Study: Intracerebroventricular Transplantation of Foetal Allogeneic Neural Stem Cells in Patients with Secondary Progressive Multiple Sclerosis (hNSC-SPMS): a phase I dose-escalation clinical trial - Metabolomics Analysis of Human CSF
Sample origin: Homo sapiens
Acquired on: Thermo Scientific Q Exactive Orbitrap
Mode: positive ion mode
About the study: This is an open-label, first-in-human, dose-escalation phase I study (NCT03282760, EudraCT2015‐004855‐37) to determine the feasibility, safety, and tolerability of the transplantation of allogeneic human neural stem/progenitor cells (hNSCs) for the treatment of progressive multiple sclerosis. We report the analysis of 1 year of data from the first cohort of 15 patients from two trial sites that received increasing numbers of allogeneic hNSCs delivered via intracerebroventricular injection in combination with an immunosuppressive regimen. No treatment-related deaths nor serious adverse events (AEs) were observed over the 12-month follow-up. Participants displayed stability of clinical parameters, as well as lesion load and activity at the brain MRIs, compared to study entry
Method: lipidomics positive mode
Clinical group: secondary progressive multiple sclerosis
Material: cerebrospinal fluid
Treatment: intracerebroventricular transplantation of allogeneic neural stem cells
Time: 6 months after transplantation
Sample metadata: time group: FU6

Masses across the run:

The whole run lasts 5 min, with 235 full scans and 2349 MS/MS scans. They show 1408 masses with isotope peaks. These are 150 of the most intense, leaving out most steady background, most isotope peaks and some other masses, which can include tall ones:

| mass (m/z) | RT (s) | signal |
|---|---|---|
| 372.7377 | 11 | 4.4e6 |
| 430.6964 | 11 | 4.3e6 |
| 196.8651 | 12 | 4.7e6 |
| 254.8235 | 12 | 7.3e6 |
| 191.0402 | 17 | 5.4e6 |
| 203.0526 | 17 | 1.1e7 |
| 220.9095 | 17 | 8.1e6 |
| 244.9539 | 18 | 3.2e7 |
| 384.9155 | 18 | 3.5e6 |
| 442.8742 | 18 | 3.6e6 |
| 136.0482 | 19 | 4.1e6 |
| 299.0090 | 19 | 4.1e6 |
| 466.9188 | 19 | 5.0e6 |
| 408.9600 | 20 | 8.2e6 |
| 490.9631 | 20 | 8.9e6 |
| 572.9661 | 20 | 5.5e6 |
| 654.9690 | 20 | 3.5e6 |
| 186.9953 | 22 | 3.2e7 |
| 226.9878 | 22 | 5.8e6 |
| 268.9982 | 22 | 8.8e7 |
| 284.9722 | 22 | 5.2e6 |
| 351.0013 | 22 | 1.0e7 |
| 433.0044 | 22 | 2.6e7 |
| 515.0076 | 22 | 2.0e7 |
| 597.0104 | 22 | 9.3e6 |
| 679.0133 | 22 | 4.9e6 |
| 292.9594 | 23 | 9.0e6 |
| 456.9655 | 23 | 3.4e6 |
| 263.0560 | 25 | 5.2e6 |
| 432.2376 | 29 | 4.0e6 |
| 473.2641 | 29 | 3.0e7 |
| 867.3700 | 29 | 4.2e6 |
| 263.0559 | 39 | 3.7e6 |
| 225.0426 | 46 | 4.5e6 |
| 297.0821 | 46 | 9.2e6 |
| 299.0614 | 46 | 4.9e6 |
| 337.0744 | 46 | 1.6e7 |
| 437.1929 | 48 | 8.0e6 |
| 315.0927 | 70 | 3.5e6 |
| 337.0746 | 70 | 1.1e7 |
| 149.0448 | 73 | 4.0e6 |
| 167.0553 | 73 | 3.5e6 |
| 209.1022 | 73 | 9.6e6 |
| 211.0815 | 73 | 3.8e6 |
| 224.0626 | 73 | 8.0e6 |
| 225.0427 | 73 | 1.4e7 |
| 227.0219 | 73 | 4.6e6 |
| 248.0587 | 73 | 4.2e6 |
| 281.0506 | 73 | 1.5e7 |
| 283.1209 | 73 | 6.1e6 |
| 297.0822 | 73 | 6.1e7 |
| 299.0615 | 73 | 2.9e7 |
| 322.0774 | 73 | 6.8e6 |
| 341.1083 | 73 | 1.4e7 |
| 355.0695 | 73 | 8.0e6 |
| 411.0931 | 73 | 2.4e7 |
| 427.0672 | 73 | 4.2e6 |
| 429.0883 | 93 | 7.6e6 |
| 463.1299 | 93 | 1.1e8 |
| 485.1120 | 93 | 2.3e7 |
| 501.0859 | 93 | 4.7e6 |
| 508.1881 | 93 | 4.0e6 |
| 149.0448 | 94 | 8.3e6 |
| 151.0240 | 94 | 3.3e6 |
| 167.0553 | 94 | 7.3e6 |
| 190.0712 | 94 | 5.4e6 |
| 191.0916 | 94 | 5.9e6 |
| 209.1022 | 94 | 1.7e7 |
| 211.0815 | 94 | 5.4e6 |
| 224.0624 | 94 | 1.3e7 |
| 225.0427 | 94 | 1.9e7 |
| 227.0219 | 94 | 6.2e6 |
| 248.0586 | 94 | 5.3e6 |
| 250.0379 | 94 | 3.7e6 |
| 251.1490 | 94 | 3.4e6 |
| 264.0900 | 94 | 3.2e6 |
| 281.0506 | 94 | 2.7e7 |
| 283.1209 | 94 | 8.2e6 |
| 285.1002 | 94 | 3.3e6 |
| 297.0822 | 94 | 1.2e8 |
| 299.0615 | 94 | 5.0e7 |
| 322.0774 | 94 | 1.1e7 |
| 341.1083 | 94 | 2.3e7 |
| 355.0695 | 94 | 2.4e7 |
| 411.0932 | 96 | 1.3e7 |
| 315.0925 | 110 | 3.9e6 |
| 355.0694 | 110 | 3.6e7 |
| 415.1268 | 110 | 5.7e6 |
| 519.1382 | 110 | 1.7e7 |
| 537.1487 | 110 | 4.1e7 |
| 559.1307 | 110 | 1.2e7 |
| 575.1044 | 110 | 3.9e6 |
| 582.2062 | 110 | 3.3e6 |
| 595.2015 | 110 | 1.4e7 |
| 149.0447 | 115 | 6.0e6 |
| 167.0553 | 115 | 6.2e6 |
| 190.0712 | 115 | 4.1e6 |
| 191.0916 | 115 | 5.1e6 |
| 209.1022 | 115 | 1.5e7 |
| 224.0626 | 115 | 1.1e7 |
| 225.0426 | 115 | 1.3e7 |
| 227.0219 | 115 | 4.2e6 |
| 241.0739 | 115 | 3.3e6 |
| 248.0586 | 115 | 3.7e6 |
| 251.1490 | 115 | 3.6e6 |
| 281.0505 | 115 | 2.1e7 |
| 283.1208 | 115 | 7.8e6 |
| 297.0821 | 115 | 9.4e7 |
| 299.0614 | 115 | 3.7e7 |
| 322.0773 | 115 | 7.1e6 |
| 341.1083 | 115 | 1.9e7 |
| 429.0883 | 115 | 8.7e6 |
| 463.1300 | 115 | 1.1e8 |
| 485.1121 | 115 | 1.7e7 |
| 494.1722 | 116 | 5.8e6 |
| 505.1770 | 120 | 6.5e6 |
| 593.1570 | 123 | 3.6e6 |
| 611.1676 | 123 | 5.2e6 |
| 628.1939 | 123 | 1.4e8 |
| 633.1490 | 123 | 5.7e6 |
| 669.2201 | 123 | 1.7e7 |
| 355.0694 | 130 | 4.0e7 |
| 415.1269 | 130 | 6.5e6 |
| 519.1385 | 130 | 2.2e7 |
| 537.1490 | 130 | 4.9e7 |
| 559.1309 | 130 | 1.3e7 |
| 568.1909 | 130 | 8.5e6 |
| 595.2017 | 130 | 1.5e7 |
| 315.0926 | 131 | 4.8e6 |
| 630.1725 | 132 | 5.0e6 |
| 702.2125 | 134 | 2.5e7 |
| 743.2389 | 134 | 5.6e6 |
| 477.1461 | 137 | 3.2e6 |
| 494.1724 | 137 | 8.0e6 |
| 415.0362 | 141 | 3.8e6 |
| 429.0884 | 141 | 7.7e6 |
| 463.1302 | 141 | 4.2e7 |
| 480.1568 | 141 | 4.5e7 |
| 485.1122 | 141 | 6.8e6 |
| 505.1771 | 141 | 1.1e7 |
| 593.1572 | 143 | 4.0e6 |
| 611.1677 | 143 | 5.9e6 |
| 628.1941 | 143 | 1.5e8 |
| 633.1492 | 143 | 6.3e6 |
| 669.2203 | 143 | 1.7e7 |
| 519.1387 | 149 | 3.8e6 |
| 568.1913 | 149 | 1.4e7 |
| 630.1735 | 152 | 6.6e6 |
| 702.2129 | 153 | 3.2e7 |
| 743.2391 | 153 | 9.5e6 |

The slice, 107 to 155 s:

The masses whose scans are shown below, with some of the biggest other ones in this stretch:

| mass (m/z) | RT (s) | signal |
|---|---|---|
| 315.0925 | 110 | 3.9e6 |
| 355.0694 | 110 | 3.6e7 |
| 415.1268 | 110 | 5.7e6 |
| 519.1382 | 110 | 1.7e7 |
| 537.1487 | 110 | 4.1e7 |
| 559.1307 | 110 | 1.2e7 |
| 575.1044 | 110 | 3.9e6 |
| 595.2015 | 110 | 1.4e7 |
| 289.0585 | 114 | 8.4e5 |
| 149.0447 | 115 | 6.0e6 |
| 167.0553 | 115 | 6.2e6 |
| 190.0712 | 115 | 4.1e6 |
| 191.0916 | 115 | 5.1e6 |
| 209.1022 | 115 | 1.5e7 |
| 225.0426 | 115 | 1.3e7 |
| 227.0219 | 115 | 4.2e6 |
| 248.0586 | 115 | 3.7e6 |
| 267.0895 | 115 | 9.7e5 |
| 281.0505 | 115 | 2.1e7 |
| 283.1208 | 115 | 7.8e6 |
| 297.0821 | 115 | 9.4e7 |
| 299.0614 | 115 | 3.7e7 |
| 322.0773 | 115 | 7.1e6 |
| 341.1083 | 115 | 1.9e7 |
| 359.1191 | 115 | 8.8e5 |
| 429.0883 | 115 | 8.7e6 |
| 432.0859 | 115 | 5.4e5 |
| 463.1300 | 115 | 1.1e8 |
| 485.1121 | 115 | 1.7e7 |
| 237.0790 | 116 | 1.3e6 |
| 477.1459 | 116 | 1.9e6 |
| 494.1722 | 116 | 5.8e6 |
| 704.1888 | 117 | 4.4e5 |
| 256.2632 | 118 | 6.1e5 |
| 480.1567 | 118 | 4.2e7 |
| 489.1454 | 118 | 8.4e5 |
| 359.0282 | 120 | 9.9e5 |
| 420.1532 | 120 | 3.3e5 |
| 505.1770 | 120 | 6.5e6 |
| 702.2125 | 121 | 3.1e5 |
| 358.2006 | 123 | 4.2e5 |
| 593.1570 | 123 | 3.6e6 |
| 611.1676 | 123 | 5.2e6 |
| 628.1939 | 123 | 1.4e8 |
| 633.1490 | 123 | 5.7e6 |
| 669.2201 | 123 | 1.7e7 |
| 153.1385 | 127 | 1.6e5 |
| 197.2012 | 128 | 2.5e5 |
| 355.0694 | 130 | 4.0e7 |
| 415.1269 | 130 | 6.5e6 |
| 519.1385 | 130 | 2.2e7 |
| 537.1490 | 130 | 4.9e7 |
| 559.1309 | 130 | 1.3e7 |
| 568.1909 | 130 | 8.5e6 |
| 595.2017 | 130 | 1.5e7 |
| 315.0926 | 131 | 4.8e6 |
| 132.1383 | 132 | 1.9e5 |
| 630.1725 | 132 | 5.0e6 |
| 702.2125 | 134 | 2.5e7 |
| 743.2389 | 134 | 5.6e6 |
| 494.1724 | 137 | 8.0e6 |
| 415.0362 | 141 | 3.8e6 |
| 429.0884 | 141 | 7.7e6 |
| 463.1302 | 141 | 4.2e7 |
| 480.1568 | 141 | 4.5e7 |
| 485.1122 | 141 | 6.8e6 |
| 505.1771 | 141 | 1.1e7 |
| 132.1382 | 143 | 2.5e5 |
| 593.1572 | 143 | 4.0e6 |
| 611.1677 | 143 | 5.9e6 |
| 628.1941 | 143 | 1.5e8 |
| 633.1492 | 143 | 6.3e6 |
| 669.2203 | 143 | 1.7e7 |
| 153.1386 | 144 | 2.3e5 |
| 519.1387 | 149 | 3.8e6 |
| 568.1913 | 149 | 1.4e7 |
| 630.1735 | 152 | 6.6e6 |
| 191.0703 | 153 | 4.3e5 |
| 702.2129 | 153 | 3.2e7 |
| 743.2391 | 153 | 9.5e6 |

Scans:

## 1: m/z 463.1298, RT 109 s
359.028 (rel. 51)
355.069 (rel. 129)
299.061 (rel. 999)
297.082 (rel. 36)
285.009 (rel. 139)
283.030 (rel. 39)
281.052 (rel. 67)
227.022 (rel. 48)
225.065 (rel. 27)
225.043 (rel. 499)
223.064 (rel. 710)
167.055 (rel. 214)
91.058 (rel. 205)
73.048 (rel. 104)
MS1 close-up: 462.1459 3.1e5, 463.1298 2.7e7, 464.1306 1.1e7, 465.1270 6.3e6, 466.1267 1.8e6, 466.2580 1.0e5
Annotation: Likely siloxane background ion.

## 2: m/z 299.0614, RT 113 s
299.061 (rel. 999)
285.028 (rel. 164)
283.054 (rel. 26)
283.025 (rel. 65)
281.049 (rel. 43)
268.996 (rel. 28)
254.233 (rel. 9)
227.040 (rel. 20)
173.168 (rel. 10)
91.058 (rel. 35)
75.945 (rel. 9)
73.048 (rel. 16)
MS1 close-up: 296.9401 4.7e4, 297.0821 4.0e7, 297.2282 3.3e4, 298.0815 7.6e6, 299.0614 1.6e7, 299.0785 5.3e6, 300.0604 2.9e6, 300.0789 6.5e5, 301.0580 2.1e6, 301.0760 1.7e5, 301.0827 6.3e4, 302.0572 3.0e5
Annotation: Likely metal adduct ion.

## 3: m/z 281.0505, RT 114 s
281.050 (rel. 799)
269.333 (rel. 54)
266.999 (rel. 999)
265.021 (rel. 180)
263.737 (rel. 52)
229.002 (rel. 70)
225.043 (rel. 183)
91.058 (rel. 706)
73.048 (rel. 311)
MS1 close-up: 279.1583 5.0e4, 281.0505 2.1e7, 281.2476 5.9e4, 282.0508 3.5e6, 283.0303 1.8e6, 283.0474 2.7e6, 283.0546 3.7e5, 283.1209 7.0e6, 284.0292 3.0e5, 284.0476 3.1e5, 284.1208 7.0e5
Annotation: Likely siloxane background ion.

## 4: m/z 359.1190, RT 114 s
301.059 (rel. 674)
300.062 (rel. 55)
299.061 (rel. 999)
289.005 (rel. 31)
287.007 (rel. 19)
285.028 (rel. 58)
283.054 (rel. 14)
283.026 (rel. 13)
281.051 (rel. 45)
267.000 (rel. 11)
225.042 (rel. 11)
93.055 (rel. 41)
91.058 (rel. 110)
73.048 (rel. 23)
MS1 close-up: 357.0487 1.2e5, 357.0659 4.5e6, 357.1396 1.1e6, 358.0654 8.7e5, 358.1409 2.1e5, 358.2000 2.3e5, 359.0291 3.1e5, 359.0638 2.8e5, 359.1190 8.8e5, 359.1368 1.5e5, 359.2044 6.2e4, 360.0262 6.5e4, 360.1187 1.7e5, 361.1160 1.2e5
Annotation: Likely siloxane background ion.

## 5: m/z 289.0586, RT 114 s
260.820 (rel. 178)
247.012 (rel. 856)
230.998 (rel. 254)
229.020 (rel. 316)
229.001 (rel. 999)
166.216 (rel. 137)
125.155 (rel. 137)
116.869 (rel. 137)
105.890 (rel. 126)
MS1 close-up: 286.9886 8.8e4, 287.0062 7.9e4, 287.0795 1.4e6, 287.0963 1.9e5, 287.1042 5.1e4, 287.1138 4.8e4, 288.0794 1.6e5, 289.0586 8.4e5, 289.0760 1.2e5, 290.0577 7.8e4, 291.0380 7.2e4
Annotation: Best ion formula, uncertain: C11H14ClN2O5+. A better scan would help confirm this.
Assigned peaks:
  229.001: C8H6ClN2O4+
  247.012: C8H8ClN2O5+

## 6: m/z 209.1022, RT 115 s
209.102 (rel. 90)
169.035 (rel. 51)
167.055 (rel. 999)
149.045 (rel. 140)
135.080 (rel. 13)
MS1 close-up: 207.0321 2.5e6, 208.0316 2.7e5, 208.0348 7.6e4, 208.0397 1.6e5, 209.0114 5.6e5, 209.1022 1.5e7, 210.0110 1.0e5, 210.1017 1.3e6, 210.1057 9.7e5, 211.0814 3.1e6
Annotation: Best ion formula, uncertain: C8H17O6+.
Possible structures for C8H16O6 [M+H]+ (probability):
  propan-2-yl (2S,3R,4R)-2,3,4,5-tetrahydroxypentanoate, CC(C)OC(=O)C(O)C(O)C(O)CO, p=0.19
  something else, p=0.81
Assigned peaks:
  149.045: C5H9O5+
  167.055: C5H11O6+
  209.102: C8H17O6+ (precursor)

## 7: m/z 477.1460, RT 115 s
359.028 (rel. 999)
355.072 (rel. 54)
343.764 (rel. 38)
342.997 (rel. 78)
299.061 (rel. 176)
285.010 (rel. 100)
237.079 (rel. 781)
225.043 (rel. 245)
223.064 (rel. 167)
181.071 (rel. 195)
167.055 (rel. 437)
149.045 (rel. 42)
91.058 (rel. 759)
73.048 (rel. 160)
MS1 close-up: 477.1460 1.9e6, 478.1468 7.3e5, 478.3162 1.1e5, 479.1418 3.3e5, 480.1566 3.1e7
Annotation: Likely siloxane background ion.

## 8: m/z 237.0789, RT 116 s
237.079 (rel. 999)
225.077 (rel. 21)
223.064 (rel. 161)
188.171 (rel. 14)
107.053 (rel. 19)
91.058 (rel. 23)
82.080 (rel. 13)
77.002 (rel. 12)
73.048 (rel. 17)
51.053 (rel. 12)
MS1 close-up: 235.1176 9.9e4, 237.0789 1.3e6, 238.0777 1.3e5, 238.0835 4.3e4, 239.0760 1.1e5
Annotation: Likely siloxane background ion.

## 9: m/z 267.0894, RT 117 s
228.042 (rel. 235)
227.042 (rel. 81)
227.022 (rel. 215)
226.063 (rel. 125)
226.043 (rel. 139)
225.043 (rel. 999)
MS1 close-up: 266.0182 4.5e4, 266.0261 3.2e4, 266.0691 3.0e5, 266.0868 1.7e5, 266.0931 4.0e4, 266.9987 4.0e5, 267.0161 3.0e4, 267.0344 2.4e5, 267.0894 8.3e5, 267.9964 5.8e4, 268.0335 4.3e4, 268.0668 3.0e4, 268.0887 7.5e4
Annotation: Likely siloxane background ion.

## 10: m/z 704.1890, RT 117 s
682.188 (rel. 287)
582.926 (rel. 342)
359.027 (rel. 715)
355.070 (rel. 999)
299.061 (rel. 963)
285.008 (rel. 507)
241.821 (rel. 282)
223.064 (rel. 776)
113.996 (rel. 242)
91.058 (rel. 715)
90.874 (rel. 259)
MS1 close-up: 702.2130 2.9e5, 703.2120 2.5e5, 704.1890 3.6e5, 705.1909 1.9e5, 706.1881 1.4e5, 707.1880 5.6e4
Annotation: Likely siloxane background ion.

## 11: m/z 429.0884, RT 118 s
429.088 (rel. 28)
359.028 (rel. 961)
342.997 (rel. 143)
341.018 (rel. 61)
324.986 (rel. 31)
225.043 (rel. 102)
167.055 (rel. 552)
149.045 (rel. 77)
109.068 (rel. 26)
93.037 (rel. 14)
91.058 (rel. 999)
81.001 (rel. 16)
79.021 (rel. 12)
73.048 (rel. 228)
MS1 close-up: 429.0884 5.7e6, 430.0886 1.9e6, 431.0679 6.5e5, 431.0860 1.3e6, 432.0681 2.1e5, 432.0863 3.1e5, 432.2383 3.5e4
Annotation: Likely siloxane background ion.

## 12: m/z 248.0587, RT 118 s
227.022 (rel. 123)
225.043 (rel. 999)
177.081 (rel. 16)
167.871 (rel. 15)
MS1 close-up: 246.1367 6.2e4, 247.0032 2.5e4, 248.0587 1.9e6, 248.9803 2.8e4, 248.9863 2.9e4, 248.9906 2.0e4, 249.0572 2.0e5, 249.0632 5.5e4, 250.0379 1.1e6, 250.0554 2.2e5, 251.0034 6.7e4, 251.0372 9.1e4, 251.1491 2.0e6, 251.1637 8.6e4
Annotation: Likely siloxane background ion.

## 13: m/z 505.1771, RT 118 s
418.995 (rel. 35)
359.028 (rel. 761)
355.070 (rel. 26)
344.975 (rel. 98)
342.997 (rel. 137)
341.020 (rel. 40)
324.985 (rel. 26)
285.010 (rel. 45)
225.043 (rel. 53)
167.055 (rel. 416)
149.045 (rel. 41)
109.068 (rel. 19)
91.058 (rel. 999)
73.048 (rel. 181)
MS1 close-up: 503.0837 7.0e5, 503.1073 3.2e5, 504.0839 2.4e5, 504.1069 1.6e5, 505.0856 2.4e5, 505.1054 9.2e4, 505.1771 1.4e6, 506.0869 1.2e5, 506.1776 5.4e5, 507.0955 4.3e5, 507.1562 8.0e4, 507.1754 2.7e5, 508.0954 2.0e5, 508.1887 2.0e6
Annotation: Likely siloxane background ion.

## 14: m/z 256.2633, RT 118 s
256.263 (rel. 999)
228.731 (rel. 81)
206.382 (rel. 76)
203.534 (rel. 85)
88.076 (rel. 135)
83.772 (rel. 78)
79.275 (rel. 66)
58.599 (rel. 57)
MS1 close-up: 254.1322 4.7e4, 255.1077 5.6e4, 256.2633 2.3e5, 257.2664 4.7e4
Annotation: Composition C16H34NO+; not identified further. A better scan would help confirm this.

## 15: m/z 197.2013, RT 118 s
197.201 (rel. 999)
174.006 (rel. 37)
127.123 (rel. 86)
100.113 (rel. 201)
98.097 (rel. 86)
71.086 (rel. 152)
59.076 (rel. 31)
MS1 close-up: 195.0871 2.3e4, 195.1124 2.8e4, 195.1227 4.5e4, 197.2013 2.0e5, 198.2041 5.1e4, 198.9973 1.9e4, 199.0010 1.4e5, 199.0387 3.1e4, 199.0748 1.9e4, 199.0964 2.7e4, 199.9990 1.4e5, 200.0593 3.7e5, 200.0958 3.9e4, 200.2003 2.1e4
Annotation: Composition C12H25N2+; not identified further.
Assigned peaks:
  71.086: C5H11+
  98.097: C6H12N+
  100.113: C6H14N+
  127.123: C7H15N2+
  197.201: C12H25N2+ (precursor)

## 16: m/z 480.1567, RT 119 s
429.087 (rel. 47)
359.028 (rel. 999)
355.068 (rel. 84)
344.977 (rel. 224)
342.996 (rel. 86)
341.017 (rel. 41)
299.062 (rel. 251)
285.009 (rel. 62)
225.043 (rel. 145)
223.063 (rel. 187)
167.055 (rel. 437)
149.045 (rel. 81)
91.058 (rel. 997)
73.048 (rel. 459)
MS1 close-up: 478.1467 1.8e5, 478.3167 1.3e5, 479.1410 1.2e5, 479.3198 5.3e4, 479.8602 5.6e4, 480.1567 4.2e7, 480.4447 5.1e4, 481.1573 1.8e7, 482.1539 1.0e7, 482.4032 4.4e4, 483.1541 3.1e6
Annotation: Likely siloxane background ion.

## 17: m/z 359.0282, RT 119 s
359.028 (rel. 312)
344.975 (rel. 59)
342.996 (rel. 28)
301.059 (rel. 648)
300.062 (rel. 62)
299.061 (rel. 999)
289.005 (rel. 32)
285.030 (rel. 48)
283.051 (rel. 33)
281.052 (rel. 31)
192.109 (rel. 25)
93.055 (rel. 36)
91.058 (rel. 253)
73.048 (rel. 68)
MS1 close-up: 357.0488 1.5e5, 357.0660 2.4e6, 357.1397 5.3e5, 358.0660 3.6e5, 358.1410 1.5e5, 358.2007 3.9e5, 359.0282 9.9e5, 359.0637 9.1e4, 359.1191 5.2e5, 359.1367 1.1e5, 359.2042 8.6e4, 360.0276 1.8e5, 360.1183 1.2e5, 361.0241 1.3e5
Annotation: Likely siloxane background ion.

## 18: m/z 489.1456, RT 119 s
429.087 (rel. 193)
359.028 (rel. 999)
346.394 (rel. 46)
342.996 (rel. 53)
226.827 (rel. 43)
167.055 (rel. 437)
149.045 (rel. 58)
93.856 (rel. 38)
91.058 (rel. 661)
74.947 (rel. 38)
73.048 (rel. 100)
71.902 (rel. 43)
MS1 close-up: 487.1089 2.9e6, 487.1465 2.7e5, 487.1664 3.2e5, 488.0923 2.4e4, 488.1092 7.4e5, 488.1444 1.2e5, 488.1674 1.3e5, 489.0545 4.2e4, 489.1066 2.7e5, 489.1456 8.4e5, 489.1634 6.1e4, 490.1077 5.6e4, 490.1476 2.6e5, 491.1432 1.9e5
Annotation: Likely siloxane background ion.

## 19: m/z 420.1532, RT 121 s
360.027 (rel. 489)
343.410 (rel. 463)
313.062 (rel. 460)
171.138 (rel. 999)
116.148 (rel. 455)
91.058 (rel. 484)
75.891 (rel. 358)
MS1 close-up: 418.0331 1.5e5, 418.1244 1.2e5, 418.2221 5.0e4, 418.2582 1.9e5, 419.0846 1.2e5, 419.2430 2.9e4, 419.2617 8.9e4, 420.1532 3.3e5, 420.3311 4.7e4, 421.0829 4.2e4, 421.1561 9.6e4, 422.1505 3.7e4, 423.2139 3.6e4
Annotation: Best ion formula, uncertain: C21H23N3NaO5+. Another ion of the same compound would help confirm this. Much of the strong signal is not assigned to this ion.

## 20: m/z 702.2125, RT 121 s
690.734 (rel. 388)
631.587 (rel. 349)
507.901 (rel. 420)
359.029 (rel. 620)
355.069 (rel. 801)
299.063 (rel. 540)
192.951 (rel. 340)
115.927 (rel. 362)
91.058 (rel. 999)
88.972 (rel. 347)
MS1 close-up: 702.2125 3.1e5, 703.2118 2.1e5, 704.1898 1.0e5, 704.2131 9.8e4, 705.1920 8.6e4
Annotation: Likely siloxane background ion. A better scan would help confirm this.

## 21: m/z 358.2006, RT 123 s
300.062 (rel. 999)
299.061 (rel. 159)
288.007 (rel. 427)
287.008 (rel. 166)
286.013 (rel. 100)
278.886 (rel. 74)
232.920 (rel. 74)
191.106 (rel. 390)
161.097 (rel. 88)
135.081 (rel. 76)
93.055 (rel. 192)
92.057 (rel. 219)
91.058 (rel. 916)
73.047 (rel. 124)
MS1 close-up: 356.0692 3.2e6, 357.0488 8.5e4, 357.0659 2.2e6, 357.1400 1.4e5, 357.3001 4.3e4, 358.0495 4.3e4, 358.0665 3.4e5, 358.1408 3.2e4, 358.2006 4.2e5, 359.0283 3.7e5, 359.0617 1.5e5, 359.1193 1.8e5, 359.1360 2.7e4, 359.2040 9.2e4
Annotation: Composition C21H28NO4+; not identified further. Much of the strong signal is not assigned to this ion.

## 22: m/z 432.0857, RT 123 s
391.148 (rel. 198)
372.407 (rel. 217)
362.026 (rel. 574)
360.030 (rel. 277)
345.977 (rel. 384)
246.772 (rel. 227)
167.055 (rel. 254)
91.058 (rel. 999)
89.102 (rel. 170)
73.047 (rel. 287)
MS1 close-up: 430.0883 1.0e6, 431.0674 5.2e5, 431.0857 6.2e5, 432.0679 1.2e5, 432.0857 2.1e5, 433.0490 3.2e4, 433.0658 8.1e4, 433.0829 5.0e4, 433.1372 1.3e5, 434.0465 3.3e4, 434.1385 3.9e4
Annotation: Ranked ion formulas (unconfirmed): C19H18N3O7S+ 0.14. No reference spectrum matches.

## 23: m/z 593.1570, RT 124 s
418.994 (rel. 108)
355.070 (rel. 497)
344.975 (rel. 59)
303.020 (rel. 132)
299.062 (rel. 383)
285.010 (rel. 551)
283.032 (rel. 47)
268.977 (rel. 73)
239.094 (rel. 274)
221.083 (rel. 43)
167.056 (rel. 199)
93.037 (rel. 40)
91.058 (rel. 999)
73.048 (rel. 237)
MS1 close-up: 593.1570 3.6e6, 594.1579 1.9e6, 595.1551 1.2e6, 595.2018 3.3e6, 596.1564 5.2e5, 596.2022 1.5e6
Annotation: Likely siloxane background ion.

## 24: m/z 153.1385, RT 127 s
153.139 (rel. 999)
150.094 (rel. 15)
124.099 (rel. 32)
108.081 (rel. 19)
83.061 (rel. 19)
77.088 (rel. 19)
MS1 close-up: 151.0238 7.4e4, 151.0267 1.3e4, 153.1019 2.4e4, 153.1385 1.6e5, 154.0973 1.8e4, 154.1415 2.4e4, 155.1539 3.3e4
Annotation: Composition C9H17N2+; not identified further.
Assigned peaks:
  83.061: C4H7N2+
  108.081: C7H10N+
  153.139: C9H17N2+ (precursor)

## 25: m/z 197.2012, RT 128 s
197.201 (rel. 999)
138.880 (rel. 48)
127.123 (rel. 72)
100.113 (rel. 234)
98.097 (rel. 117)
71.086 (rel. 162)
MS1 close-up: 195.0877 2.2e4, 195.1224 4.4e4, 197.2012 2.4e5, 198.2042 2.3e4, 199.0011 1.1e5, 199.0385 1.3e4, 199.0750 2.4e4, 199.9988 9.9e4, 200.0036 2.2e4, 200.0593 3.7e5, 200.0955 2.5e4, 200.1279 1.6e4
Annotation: Composition C12H25N2+; not identified further.
Assigned peaks:
  71.086: C5H11+
  98.097: C6H12N+
  100.113: C6H14N+
  127.123: C7H15N2+
  197.201: C12H25N2+ (precursor)

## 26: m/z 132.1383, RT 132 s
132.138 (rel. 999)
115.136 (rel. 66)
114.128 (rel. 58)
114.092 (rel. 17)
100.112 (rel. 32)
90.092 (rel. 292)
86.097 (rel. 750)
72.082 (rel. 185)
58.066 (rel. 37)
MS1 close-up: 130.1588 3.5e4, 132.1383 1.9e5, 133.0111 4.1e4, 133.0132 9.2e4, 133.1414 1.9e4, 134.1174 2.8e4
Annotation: Composition C7H18NO+; not identified further. Likely class: Organonitrogen compounds.
Assigned peaks:
  58.066: C3H8N+
  72.082: C4H10N+
  86.097: C5H12N+
  90.092: C4H12NO+
  100.112: C6H14N+
  114.128: C7H16N+
  132.138: C7H18NO+ (precursor)

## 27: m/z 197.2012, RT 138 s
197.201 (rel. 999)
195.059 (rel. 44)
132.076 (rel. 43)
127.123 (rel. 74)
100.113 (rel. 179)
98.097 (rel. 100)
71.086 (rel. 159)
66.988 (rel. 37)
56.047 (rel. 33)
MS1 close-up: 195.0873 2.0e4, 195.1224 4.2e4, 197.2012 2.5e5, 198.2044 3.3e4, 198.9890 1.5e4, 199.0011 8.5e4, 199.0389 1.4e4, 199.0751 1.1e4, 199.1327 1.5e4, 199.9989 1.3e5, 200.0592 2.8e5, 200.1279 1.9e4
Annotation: Composition C12H25N2+; not identified further.
Assigned peaks:
  71.086: C5H11+
  98.097: C6H12N+
  100.113: C6H14N+
  127.123: C7H15N2+
  197.201: C12H25N2+ (precursor)

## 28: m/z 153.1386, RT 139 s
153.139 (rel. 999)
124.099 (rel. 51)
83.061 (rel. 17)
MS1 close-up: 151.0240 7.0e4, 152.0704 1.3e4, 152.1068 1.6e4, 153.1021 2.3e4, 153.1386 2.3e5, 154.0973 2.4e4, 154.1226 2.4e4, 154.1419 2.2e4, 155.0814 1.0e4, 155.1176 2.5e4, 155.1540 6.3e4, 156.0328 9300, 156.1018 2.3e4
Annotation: Composition C9H17N2+; not identified further.
Assigned peaks:
  83.061: C4H7N2+
  153.139: C9H17N2+ (precursor)

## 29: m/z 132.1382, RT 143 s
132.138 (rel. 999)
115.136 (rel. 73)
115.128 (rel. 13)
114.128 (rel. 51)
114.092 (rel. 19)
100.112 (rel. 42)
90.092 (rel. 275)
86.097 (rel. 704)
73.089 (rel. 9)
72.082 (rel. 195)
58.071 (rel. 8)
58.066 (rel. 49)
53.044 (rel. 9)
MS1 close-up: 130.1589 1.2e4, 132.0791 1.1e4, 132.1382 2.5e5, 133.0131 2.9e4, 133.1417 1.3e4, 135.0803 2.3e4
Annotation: Composition C7H18NO+; not identified further. Likely class: Organonitrogen compounds.
Assigned peaks:
  58.066: C3H8N+
  72.082: C4H10N+
  86.097: C5H12N+
  90.092: C4H12NO+
  100.112: C6H14N+
  114.128: C7H16N+
  132.138: C7H18NO+ (precursor)

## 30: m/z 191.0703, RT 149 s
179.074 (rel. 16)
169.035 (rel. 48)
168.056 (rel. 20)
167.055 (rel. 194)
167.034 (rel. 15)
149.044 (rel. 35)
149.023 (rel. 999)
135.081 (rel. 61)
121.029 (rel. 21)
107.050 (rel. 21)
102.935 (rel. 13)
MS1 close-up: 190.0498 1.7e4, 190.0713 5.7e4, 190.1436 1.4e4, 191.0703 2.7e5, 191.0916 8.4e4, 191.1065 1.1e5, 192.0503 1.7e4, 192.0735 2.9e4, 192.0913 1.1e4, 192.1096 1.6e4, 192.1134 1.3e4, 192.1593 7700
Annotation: Composition C11H11O3+; not identified further.
Possible structures for C11H12O4 [M+H-H2O]+ (probability):
  2-propoxycarbonylbenzoic acid, CCCOC(=O)c1ccccc1C(=O)O, p=0.40
  something else, p=0.60
Assigned peaks:
  135.081: C9H11O+
  149.023: C8H5O3+

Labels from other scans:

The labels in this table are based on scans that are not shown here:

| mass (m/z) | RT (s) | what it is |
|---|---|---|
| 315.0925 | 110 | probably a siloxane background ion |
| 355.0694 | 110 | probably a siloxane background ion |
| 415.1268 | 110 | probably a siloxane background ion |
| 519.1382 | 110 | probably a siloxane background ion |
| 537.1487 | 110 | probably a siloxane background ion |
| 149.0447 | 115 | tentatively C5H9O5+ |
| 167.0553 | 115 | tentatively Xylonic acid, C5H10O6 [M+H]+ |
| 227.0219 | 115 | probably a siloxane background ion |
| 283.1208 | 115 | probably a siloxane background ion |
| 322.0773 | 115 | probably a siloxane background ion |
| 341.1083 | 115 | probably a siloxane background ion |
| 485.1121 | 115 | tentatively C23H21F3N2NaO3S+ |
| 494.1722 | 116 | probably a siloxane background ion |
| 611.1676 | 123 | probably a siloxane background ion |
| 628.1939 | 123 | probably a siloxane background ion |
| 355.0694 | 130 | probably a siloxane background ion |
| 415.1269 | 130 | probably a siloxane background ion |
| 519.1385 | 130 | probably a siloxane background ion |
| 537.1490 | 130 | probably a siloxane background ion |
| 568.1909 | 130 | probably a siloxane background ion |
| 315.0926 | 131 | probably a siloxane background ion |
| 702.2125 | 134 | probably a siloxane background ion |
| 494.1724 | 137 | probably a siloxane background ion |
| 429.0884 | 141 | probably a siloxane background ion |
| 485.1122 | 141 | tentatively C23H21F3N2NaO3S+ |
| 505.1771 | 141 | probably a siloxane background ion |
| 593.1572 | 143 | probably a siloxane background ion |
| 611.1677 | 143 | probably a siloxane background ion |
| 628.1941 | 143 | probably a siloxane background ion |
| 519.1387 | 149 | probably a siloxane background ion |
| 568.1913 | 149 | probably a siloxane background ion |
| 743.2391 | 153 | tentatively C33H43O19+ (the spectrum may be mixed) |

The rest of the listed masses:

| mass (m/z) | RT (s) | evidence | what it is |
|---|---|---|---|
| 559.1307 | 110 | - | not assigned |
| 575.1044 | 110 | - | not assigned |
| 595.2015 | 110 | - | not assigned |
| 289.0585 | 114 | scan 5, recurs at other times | tentatively C11H14ClN2O5+ (perhaps background, or a peak's tail) |
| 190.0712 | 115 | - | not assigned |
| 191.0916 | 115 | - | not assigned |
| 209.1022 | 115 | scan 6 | tentatively C8H17O6+ |
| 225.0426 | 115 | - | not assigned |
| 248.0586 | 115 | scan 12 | probably a siloxane background ion |
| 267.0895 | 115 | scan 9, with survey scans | probably an isotope peak of 264.0899 |
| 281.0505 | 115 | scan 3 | probably a siloxane background ion |
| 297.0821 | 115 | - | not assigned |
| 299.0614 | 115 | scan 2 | probably a metal adduct ion |
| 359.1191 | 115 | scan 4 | probably a siloxane background ion |
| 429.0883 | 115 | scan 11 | probably a siloxane background ion |
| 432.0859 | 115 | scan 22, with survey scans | probably an isotope peak of 429.0883 |
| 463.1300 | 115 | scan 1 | probably a siloxane background ion |
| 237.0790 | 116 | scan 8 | probably a siloxane background ion |
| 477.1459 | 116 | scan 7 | probably a siloxane background ion |
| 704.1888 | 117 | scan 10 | probably a siloxane background ion |
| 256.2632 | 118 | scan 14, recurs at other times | probably C16H34NO+ (perhaps background, or a peak's tail) |
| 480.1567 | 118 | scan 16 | probably a siloxane background ion |
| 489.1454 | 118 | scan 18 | probably a siloxane background ion |
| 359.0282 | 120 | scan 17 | probably a siloxane background ion |
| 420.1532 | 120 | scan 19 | tentatively C21H23N3NaO5+ (the spectrum may be mixed) |
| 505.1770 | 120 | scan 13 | probably a siloxane background ion |
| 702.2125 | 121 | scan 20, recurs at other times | probably a siloxane background ion (perhaps background, or a peak's tail) |
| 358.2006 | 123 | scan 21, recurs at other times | probably C21H28NO4+ (the spectrum may be mixed) (perhaps background, or a peak's tail) |
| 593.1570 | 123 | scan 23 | probably a siloxane background ion |
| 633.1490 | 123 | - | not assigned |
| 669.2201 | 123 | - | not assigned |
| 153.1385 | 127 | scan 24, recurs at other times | C9H17N2+ (perhaps background, or a peak's tail) |
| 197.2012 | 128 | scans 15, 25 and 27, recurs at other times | C12H25N2+ (perhaps background, or a peak's tail) |
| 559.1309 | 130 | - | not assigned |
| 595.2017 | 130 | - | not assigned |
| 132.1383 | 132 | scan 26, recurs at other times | C7H18NO+ (perhaps background, or a peak's tail) |
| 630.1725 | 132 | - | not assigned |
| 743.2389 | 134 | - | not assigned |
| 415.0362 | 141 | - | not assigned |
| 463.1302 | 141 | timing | probably [M+H]+ of the molecule that gives 485.1122 (tentatively C23H21F3N2O3S) |
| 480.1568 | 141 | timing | probably [M+NH4]+ of the molecule that gives 485.1122 (tentatively C23H21F3N2O3S) |
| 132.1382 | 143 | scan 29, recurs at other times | C7H18NO+ (perhaps background, or a peak's tail) |
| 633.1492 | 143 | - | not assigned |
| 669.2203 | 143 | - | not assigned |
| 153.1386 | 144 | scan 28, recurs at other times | C9H17N2+ (perhaps background, or a peak's tail) |
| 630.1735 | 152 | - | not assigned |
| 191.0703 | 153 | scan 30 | C11H11O3+ |
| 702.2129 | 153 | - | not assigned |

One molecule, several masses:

- At 141 s, 3 masses probably come from one molecule, C23H21F3N2O3S: 485.1122 [M+Na]+, 463.1302 [M+H]+ and 480.1568 [M+NH4]+.